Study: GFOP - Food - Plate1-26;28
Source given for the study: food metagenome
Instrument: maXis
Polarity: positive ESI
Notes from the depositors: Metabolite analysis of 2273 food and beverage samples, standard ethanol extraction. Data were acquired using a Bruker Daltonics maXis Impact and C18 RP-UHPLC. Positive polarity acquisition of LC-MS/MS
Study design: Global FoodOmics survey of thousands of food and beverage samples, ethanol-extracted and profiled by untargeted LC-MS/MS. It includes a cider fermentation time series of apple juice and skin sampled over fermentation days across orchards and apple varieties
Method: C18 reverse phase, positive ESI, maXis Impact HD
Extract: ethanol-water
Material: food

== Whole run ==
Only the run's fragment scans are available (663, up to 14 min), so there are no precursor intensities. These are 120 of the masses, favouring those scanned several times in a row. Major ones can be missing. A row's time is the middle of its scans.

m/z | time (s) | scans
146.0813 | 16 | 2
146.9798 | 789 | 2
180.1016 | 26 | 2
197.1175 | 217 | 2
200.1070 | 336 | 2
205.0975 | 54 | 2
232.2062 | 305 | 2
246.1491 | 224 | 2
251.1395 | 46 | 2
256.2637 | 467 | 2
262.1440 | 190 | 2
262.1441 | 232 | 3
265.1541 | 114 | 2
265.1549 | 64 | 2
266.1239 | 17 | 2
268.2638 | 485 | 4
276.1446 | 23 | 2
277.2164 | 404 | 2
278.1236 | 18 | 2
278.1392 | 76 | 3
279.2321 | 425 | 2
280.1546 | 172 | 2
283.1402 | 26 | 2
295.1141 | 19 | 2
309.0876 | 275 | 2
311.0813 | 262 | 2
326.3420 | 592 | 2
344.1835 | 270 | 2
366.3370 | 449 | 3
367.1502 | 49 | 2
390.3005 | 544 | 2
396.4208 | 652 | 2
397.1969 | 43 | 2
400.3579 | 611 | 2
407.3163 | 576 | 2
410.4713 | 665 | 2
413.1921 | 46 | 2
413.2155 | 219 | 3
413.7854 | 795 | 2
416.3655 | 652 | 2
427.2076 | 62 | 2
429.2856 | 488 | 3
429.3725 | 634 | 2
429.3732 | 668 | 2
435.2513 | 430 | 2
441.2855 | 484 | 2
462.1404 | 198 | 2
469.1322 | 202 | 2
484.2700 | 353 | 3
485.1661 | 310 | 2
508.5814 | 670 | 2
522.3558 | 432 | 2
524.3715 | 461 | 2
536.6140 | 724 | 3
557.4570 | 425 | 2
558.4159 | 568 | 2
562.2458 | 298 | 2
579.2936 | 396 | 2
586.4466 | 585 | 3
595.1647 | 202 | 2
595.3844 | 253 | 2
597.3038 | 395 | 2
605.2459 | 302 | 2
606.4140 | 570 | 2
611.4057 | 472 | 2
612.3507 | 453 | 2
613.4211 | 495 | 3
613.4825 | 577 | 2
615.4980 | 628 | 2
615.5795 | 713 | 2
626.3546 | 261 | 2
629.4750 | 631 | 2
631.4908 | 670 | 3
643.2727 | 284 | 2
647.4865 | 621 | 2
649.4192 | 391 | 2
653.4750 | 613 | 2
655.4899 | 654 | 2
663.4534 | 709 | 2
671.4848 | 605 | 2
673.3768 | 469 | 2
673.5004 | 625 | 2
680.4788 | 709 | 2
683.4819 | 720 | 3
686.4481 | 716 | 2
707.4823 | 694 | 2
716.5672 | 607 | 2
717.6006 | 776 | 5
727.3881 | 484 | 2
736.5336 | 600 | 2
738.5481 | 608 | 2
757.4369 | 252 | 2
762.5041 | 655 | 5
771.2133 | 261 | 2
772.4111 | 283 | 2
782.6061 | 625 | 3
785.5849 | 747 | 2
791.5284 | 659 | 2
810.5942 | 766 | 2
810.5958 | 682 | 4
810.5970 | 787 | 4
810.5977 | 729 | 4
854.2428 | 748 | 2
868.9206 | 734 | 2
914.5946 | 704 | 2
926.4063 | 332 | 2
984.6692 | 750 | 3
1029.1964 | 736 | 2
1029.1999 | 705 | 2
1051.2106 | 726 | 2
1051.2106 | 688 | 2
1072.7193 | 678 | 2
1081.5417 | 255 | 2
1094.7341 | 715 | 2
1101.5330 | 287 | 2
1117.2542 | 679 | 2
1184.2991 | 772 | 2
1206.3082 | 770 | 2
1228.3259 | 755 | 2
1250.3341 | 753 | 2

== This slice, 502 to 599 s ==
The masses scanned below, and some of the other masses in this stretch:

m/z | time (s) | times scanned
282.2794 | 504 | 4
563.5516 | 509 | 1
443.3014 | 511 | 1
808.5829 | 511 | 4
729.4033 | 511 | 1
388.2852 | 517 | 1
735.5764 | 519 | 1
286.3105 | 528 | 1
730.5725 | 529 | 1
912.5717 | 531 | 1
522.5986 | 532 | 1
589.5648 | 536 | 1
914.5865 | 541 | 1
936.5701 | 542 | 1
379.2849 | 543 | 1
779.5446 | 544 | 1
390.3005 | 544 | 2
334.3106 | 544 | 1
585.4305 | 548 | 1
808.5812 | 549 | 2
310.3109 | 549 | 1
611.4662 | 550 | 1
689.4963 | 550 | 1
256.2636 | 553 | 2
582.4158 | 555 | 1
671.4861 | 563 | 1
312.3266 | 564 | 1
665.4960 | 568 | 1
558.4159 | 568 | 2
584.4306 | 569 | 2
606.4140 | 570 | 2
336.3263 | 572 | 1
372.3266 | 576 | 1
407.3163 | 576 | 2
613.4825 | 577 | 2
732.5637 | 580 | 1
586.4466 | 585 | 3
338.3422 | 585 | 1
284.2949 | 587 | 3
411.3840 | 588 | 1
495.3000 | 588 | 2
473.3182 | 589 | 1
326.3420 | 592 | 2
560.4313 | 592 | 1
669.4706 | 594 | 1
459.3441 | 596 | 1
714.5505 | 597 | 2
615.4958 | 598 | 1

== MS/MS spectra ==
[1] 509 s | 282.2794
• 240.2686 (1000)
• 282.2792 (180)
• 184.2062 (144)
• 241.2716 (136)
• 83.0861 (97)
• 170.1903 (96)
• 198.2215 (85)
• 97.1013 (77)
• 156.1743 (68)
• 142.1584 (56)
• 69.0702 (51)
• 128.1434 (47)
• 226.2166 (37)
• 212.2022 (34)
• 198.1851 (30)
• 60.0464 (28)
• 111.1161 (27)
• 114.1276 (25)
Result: Composition C18H36NO+; not identified further. Confidence 1.00.
Peak formulas, by exact mass:
m/z 69.0702 C5H9+
m/z 83.0861 C6H11+ (loss of C12H25NO)
m/z 97.1013 C7H13+ (loss of C11H23NO)
m/z 128.1434 C8H18N+ (loss of C10H18O)
m/z 142.1584 C9H20N+ (loss of C9H16O)
m/z 156.1743 C10H22N+ (loss of C8H14O)
m/z 170.1903 C11H24N+ (loss of C7H12O)
m/z 184.2062 C12H26N+ (loss of C6H10O)
m/z 198.2215 C13H28N+ (loss of C5H8O)
m/z 240.2686 C16H34N+ (loss of C2H2O)
m/z 282.2792 C18H36NO+ (precursor)
Ranked candidates for C18H35NO [M+H]+:
CCCCCCC=CCCCCCCCCNC(C)=O (in silico) 16%
not listed 84%

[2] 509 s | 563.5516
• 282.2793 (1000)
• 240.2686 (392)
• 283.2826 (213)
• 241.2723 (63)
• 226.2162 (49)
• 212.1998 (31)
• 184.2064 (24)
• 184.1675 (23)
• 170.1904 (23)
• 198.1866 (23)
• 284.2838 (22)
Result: Composition C36H71N2O2+; not identified further. Confidence 0.98.
Peak formulas, by exact mass:
m/z 226.2162 C14H28NO+
m/z 240.2686 C16H34N+
m/z 282.2793 C18H36NO+

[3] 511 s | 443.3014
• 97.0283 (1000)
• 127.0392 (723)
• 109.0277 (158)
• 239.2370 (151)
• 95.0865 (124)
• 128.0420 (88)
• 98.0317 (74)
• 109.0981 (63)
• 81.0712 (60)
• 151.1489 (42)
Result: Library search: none. Ranked ion formulas (unconfirmed): C25H39N4O3+, score 0.11. By mass alone: 127.0392 C6H7O3+, 97.0283 C5H5O2+.

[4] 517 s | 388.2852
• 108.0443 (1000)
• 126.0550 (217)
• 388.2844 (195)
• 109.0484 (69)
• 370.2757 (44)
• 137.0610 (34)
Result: Tentative composition C24H38NO3+. Confidence 0.83.
Peak formulas, by exact mass:
m/z 108.0443 C6H6NO+
m/z 126.0550 C6H8NO2+
m/z 370.2757 C24H36NO2+ (loss of H2O)
m/z 388.2844 C24H38NO3+ (precursor)

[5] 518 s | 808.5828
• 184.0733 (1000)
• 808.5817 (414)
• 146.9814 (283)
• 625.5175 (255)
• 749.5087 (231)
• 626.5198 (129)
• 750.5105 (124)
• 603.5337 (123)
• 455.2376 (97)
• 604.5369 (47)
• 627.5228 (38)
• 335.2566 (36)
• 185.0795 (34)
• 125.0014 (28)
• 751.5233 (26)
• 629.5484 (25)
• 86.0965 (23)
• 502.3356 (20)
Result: Tentative composition C44H84NNaO8P+. Another ion of the same compound would help confirm this. Confidence 0.65.
Peak formulas, by exact mass:
m/z 146.9814 C2H5NaO4P+
m/z 749.5087 C41H75NaO8P+ (loss of C3H9N)
m/z 808.5817 C44H84NNaO8P+ (precursor)

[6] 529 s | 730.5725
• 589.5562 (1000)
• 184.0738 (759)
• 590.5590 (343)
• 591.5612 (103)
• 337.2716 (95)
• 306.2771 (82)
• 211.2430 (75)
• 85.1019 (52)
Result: Composition C41H81NO7P+; not identified further. Confidence 0.99. Class: Glycerophospholipids.
Peak formulas, by exact mass:
m/z 85.1019 C6H13+
m/z 184.0738 C5H15NO4P+
m/z 211.2430 C15H31+
m/z 589.5562 C39H73O3+ (loss of C2H8NO4P)

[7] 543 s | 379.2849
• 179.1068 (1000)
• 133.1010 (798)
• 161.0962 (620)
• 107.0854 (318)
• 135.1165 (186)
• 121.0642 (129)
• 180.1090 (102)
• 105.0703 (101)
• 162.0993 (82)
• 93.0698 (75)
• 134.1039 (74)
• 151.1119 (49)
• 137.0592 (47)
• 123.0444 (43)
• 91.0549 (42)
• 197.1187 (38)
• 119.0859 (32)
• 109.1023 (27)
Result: Likely formula C23H38O4 ([M+H]+, ion C23H39O4+). Confidence 0.82.
Peak formulas, by exact mass:
m/z 91.0549 C7H7+
m/z 93.0698 C7H9+
m/z 105.0703 C8H9+
m/z 107.0854 C8H11+
m/z 121.0642 C8H9O+
m/z 123.0444 C7H7O2+
m/z 133.1010 C10H13+
m/z 135.1165 C10H15+
m/z 137.0592 C8H9O2+
m/z 151.1119 C10H15O+
m/z 161.0962 C11H13O+
m/z 179.1068 C11H15O2+
Ranked candidates for C23H38O4 [M+H]+:
CCCCCCCCCCCC(=O)OC1CC(C)(C)C2=CC(=O)OC2(C)C1 (in silico) 19%
not listed 81%

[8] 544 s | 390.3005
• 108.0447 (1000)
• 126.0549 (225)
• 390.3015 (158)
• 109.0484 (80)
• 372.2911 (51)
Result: Likely formula C24H39NO3 ([M+H]+, ion C24H40NO3+). Confidence 0.99.
Peak formulas, by exact mass:
m/z 108.0447 C6H6NO+
m/z 126.0549 C6H8NO2+
m/z 372.2911 C24H38NO2+ (loss of H2O)
m/z 390.3015 C24H40NO3+ (precursor)

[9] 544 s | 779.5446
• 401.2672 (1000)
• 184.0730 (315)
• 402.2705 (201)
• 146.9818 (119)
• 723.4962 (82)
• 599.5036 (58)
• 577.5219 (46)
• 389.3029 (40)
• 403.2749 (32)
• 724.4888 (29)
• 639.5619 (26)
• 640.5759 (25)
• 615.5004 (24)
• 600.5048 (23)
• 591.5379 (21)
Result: Elutes with scan 7, and together they fit one molecule, C23H38O4, as [M+H]+ there and [2M+Na]+ here. Without that clue: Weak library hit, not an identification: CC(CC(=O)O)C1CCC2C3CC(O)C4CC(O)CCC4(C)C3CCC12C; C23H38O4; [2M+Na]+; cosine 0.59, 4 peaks. Formula: undetermined.

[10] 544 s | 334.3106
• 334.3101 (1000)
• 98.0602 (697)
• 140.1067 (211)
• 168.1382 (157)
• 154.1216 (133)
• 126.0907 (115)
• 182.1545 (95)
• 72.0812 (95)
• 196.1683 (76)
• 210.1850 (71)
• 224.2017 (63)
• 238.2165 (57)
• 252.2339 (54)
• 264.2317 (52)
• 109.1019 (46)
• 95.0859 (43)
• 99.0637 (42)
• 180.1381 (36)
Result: Composition C22H40NO+; not identified further. Confidence 1.00.
Peak formulas, by exact mass:
m/z 72.0812 C4H10N+
m/z 95.0859 C7H11+
m/z 98.0602 C5H8NO+
m/z 109.1019 C8H13+
m/z 126.0907 C7H12NO+
m/z 140.1067 C8H14NO+ (loss of C14H26)
m/z 168.1382 C10H18NO+ (loss of C12H22)
m/z 180.1381 C11H18NO+ (loss of C11H22)
m/z 182.1545 C11H20NO+ (loss of C11H20)
m/z 210.1850 C13H24NO+ (loss of C9H16)
m/z 224.2017 C14H26NO+ (loss of C8H14)
m/z 238.2165 C15H28NO+ (loss of C7H12)
m/z 264.2317 C17H30NO+ (loss of C5H10)
m/z 334.3101 C22H40NO+ (precursor)

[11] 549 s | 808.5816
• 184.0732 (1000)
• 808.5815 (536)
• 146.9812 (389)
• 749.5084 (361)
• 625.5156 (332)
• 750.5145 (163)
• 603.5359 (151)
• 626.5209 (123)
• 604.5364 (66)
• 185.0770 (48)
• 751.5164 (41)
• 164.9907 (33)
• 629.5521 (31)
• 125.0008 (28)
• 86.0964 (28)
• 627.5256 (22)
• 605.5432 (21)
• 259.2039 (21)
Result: Tentative composition C44H84NNaO8P+. Another ion of the same compound would help confirm this. Confidence 0.78.
Peak formulas, by exact mass:
m/z 146.9812 C2H5NaO4P+
m/z 603.5359 C39H71O4+
m/z 749.5084 C41H75NaO8P+ (loss of C3H9N)
m/z 808.5815 C44H84NNaO8P+ (precursor)

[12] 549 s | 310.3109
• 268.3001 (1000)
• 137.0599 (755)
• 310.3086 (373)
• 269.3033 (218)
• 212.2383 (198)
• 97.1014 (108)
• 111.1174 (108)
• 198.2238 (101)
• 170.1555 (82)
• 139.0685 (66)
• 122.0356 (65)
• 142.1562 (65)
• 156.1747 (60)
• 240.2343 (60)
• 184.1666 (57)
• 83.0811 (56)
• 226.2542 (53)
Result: Tentative composition C20H40NO+. Confidence 0.78.
Peak formulas, by exact mass:
m/z 97.1014 C7H13+
m/z 111.1174 C8H15+ (loss of C12H25NO)
m/z 156.1747 C10H22N+ (loss of C10H18O)
m/z 212.2383 C14H30N+ (loss of C6H10O)
m/z 268.3001 C18H38N+ (loss of C2H2O)
m/z 310.3086 C20H40NO+ (precursor)

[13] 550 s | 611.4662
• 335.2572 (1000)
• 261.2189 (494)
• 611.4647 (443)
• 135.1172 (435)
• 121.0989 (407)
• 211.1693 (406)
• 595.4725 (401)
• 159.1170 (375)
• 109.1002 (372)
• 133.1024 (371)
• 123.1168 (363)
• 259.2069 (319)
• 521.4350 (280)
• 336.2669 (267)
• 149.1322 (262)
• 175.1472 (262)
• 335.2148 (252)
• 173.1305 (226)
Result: Likely formula C39H62O5 ([M+H]+, ion C39H63O5+).

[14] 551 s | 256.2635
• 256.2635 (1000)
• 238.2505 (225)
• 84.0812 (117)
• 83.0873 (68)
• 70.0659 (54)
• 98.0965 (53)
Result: Likely formula C16H33NO ([M+H]+, ion C16H34NO+).

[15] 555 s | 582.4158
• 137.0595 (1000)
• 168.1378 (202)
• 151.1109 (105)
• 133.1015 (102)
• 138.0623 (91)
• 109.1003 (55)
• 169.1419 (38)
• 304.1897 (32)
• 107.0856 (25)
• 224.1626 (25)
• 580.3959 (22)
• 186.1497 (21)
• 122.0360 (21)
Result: Tentative composition C36H56NO5+. Confidence 0.81.
Peak formulas, by exact mass:
m/z 109.1003 C8H13+
m/z 133.1015 C10H13+
m/z 137.0595 C8H9O2+
m/z 151.1109 C10H15O+
m/z 168.1378 C10H18NO+

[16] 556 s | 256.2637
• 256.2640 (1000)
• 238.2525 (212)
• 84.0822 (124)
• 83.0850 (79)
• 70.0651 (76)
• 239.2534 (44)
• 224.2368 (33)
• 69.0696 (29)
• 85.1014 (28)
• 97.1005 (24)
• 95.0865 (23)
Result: Likely formula C16H33NO ([M+H]+, ion C16H34NO+). Confidence 0.97.
Peak formulas, by exact mass:
m/z 69.0696 C5H9+ (loss of C11H25NO)
m/z 70.0651 C4H8N+ (loss of C12H26O)
m/z 83.0850 C6H11+ (loss of C10H23NO)
m/z 85.1014 C6H13+ (loss of C10H21NO)
m/z 95.0865 C7H11+
m/z 97.1005 C7H13+ (loss of C9H21NO)
m/z 224.2368 C15H30N+ (loss of CH4O)
m/z 238.2525 C16H32N+ (loss of H2O)
m/z 256.2640 C16H34NO+ (precursor)

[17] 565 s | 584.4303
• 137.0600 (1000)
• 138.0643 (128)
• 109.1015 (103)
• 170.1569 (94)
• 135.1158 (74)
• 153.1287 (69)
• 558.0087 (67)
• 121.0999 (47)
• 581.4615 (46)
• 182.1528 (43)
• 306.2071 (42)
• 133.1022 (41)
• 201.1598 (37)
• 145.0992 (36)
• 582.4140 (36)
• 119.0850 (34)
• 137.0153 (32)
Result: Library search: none. Formula: undetermined. By mass alone: 137.0600 C8H9O2+, 109.1015 C8H13+.

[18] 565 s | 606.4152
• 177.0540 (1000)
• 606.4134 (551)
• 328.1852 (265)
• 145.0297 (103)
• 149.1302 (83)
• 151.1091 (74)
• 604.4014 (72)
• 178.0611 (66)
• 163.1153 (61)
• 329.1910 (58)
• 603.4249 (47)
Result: Tentative composition C38H56NO5+. Confidence 0.57.
Peak formulas, by exact mass:
m/z 177.0540 C10H9O3+
m/z 606.4134 C38H56NO5+ (precursor)

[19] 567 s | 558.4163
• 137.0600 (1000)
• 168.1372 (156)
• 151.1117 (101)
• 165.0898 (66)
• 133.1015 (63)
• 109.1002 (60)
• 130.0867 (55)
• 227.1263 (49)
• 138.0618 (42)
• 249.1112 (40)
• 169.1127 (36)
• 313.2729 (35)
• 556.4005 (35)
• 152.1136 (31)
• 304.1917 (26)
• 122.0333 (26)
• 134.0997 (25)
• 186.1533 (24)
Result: Tentative composition C34H56NO5+. Confidence 0.78.
Peak formulas, by exact mass:
m/z 130.0867 C6H12NO2+
m/z 133.1015 C10H13+
m/z 137.0600 C8H9O2+
m/z 151.1117 C10H15O+

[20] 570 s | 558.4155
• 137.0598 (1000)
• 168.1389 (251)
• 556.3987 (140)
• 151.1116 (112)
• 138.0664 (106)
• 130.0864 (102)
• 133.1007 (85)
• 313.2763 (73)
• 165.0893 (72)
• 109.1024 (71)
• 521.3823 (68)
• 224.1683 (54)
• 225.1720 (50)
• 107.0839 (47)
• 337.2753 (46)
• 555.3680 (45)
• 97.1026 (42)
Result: Likely formula C34H55NO5 ([M+H]+, ion C34H56NO5+). Confidence 0.76.
Peak formulas, by exact mass:
m/z 130.0864 C6H12NO2+
m/z 133.1007 C10H13+
m/z 137.0598 C8H9O2+
m/z 151.1116 C10H15O+
m/z 168.1389 C10H18NO+
m/z 337.2753 C21H37O3+

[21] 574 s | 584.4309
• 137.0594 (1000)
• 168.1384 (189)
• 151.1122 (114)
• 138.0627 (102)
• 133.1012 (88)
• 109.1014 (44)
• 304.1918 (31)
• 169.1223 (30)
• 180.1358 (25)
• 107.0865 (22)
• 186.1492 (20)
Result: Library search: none. Formula: undetermined. By mass alone: 168.1384 C10H18NO+, 151.1122 C10H15O+, 133.1012 C10H13+.

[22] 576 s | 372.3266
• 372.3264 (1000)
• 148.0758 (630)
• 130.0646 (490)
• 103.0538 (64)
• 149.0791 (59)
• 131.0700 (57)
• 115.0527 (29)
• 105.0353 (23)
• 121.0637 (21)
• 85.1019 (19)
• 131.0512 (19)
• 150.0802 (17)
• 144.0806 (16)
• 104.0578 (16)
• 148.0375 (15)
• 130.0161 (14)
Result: Likely formula C25H41NO ([M+H]+, ion C25H42NO+). Confidence 0.82.
Peak formulas, by exact mass:
m/z 103.0538 C8H7+
m/z 130.0646 C9H8N+
m/z 148.0758 C9H10NO+
m/z 372.3264 C25H42NO+ (precursor)
Ranked candidates for C25H41NO [M+H]+:
N-hexadecyl-3-phenylprop-2-enamide, CCCCCCCCCCCCCCCCNC(=O)C=Cc1ccccc1 21%
CCCCCCCCCCCCCCCC[N+]([O-])=CC=Cc1ccccc1 (in silico) 15%
not listed 64%

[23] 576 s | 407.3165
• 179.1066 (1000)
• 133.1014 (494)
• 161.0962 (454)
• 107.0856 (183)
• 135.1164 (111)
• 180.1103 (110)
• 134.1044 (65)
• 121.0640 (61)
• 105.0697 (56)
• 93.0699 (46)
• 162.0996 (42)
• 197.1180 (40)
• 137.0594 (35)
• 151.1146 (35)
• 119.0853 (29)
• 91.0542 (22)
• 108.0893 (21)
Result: Likely formula C25H42O4 ([M+H]+, ion C25H43O4+). Confidence 0.92.
Peak formulas, by exact mass:
m/z 93.0699 C7H9+
m/z 105.0697 C8H9+
m/z 107.0856 C8H11+
m/z 121.0640 C8H9O+
m/z 133.1014 C10H13+
m/z 135.1164 C10H15+
m/z 161.0962 C11H13O+
m/z 179.1066 C11H15O2+
Ranked candidates for C25H42O4 [M+H]+:
CCCCCCCCCCCCCC(=O)OC1CC(C)(C)C2=CC(=O)OC2(C)C1 (in silico) 21%
not listed 79%

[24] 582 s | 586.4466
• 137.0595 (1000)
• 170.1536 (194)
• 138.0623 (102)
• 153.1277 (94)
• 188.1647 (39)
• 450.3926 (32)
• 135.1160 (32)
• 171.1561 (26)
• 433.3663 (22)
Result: Likely formula C36H59NO5 ([M+H]+, ion C36H60NO5+). Confidence 0.84.
Peak formulas, by exact mass:
m/z 137.0595 C8H9O2+
m/z 153.1277 C10H17O+
m/z 170.1536 C10H20NO+
Ranked candidates for C36H59NO5 [M+H]+:
CCCCCCC(O)CC=CCCCCCCCC(=O)Oc1ccc(CNC(=O)CCCCC=CC(C)C)cc1OC (in silico) 14%
not listed 86%

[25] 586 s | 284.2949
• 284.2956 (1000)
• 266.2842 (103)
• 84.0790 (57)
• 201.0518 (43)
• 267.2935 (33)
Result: Likely formula C18H37NO ([M+H]+, ion C18H38NO+).

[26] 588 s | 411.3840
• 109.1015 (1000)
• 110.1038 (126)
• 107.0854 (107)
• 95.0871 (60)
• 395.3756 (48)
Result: Composition C26H51O3+; not identified further. Confidence 0.91. Class: Fatty Acyls.
Peak formulas, by exact mass:
m/z 107.0854 C8H11+
m/z 109.1015 C8H13+

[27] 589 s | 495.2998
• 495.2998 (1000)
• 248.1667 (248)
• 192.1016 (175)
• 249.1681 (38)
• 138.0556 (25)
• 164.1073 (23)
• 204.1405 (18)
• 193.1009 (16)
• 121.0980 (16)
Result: Likely formula C29H45O3P ([M+Na]+, ion C29H45NaO3P+). Another ion of the same compound would help confirm this. Confidence 0.88.
Peak formulas, by exact mass:
m/z 193.1009 C15H13+
m/z 495.2998 C29H45NaO3P+ (precursor)

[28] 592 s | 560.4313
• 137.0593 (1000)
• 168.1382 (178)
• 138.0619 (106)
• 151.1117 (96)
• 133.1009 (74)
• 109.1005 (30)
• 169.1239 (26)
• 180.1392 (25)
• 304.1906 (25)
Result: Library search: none. Formula: undetermined. By mass alone: 168.1382 C10H18NO+, 151.1117 C10H15O+, 133.1009 C10H13+.

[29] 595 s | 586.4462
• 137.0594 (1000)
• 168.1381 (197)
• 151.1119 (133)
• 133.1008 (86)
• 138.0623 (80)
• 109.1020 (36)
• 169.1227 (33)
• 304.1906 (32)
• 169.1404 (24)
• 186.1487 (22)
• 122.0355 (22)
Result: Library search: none. Ranked ion formulas (unconfirmed): C36H60NO5+, score 0.75. If C36H60NO5+: assigned ions: 168.1381 C10H18NO+, 151.1119 C10H15O+, 137.0594 C8H9O2+, 133.1008 C10H13+.

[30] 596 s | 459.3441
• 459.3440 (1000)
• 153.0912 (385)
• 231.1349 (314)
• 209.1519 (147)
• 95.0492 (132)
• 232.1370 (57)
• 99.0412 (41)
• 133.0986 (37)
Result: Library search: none. Ranked ion formulas (unconfirmed): C27H48NaO4+, score 0.08. By mass alone: 95.0492 C6H7O+.

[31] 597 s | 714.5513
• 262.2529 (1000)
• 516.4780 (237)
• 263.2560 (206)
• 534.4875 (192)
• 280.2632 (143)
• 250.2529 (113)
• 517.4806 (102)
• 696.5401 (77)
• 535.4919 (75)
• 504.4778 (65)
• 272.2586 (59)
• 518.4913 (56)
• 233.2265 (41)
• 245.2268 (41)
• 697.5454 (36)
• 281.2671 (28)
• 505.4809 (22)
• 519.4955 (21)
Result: Tentatively the lipid HexCer 34:2;O3 (C40H75NO9, [M+H]+). Confidence 0.53.
Peak formulas, by exact mass:
m/z 233.2265 C17H29+
m/z 245.2268 C18H29+
m/z 250.2529 C17H32N+
m/z 262.2529 C18H32N+
m/z 272.2586 C16H34NO2+
m/z 280.2632 C18H34NO+
m/z 504.4778 C33H62NO2+
m/z 516.4780 C34H62NO2+ (loss of C6H14O7)
m/z 534.4875 C34H64NO3+ (loss of C6H12O6)
m/z 696.5401 C40H74NO8+ (loss of H2O)

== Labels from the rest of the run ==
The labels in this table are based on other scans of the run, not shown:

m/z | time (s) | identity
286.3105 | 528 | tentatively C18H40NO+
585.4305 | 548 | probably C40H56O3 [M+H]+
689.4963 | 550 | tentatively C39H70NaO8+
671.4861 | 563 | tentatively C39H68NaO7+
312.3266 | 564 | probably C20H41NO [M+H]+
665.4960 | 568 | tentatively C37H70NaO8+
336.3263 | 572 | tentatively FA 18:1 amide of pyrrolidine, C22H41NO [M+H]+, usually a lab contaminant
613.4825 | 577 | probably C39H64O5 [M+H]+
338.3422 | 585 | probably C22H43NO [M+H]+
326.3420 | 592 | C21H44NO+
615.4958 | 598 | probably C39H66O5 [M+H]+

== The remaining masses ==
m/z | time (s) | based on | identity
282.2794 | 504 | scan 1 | C18H36NO+
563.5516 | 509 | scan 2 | C36H71N2O2+
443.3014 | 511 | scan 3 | no label
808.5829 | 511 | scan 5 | tentatively C44H84NNaO8P+
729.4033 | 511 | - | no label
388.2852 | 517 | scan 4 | tentatively C24H38NO3+
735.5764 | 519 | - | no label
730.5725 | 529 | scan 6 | C41H81NO7P+
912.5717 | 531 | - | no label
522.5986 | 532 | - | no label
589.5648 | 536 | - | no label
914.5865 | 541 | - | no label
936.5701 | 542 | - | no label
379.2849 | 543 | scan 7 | probably C23H38O4 [M+H]+
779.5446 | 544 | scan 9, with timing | probably [2M+Na]+ of the molecule that gives 379.2849 (C23H38O4)
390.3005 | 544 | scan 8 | probably C24H39NO3 [M+H]+
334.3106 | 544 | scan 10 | C22H40NO+
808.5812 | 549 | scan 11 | tentatively C44H84NNaO8P+
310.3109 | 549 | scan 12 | tentatively C20H40NO+
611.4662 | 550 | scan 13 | probably C39H62O5 [M+H]+
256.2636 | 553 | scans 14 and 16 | probably C16H33NO [M+H]+
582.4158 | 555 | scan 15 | tentatively C36H56NO5+
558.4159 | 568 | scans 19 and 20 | probably C34H55NO5 [M+H]+
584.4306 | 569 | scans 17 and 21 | no label
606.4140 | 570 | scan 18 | tentatively C38H56NO5+
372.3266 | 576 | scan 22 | probably C25H41NO [M+H]+
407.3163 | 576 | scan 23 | probably C25H42O4 [M+H]+
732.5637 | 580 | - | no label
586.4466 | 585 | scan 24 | probably C36H59NO5 [M+H]+
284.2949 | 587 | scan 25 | probably C18H37NO [M+H]+
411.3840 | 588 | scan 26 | C26H51O3+
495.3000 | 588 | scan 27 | probably C29H45O3P [M+Na]+
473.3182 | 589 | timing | probably [M+H]+ of the molecule that gives 495.3000 (C29H45O3P)
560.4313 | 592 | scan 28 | no label
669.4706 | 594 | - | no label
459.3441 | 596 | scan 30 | no label
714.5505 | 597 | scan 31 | tentatively HexCer 34:2;O3, C40H75NO9 [M+H]+

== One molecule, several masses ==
- At 543 s, 2 masses probably come from one molecule, C23H38O4: 379.2849 [M+H]+ and 779.5446 [2M+Na]+.
- At 588 s, 2 masses probably come from one molecule, C29H45O3P: 495.3000 [M+Na]+ and 473.3182 [M+H]+.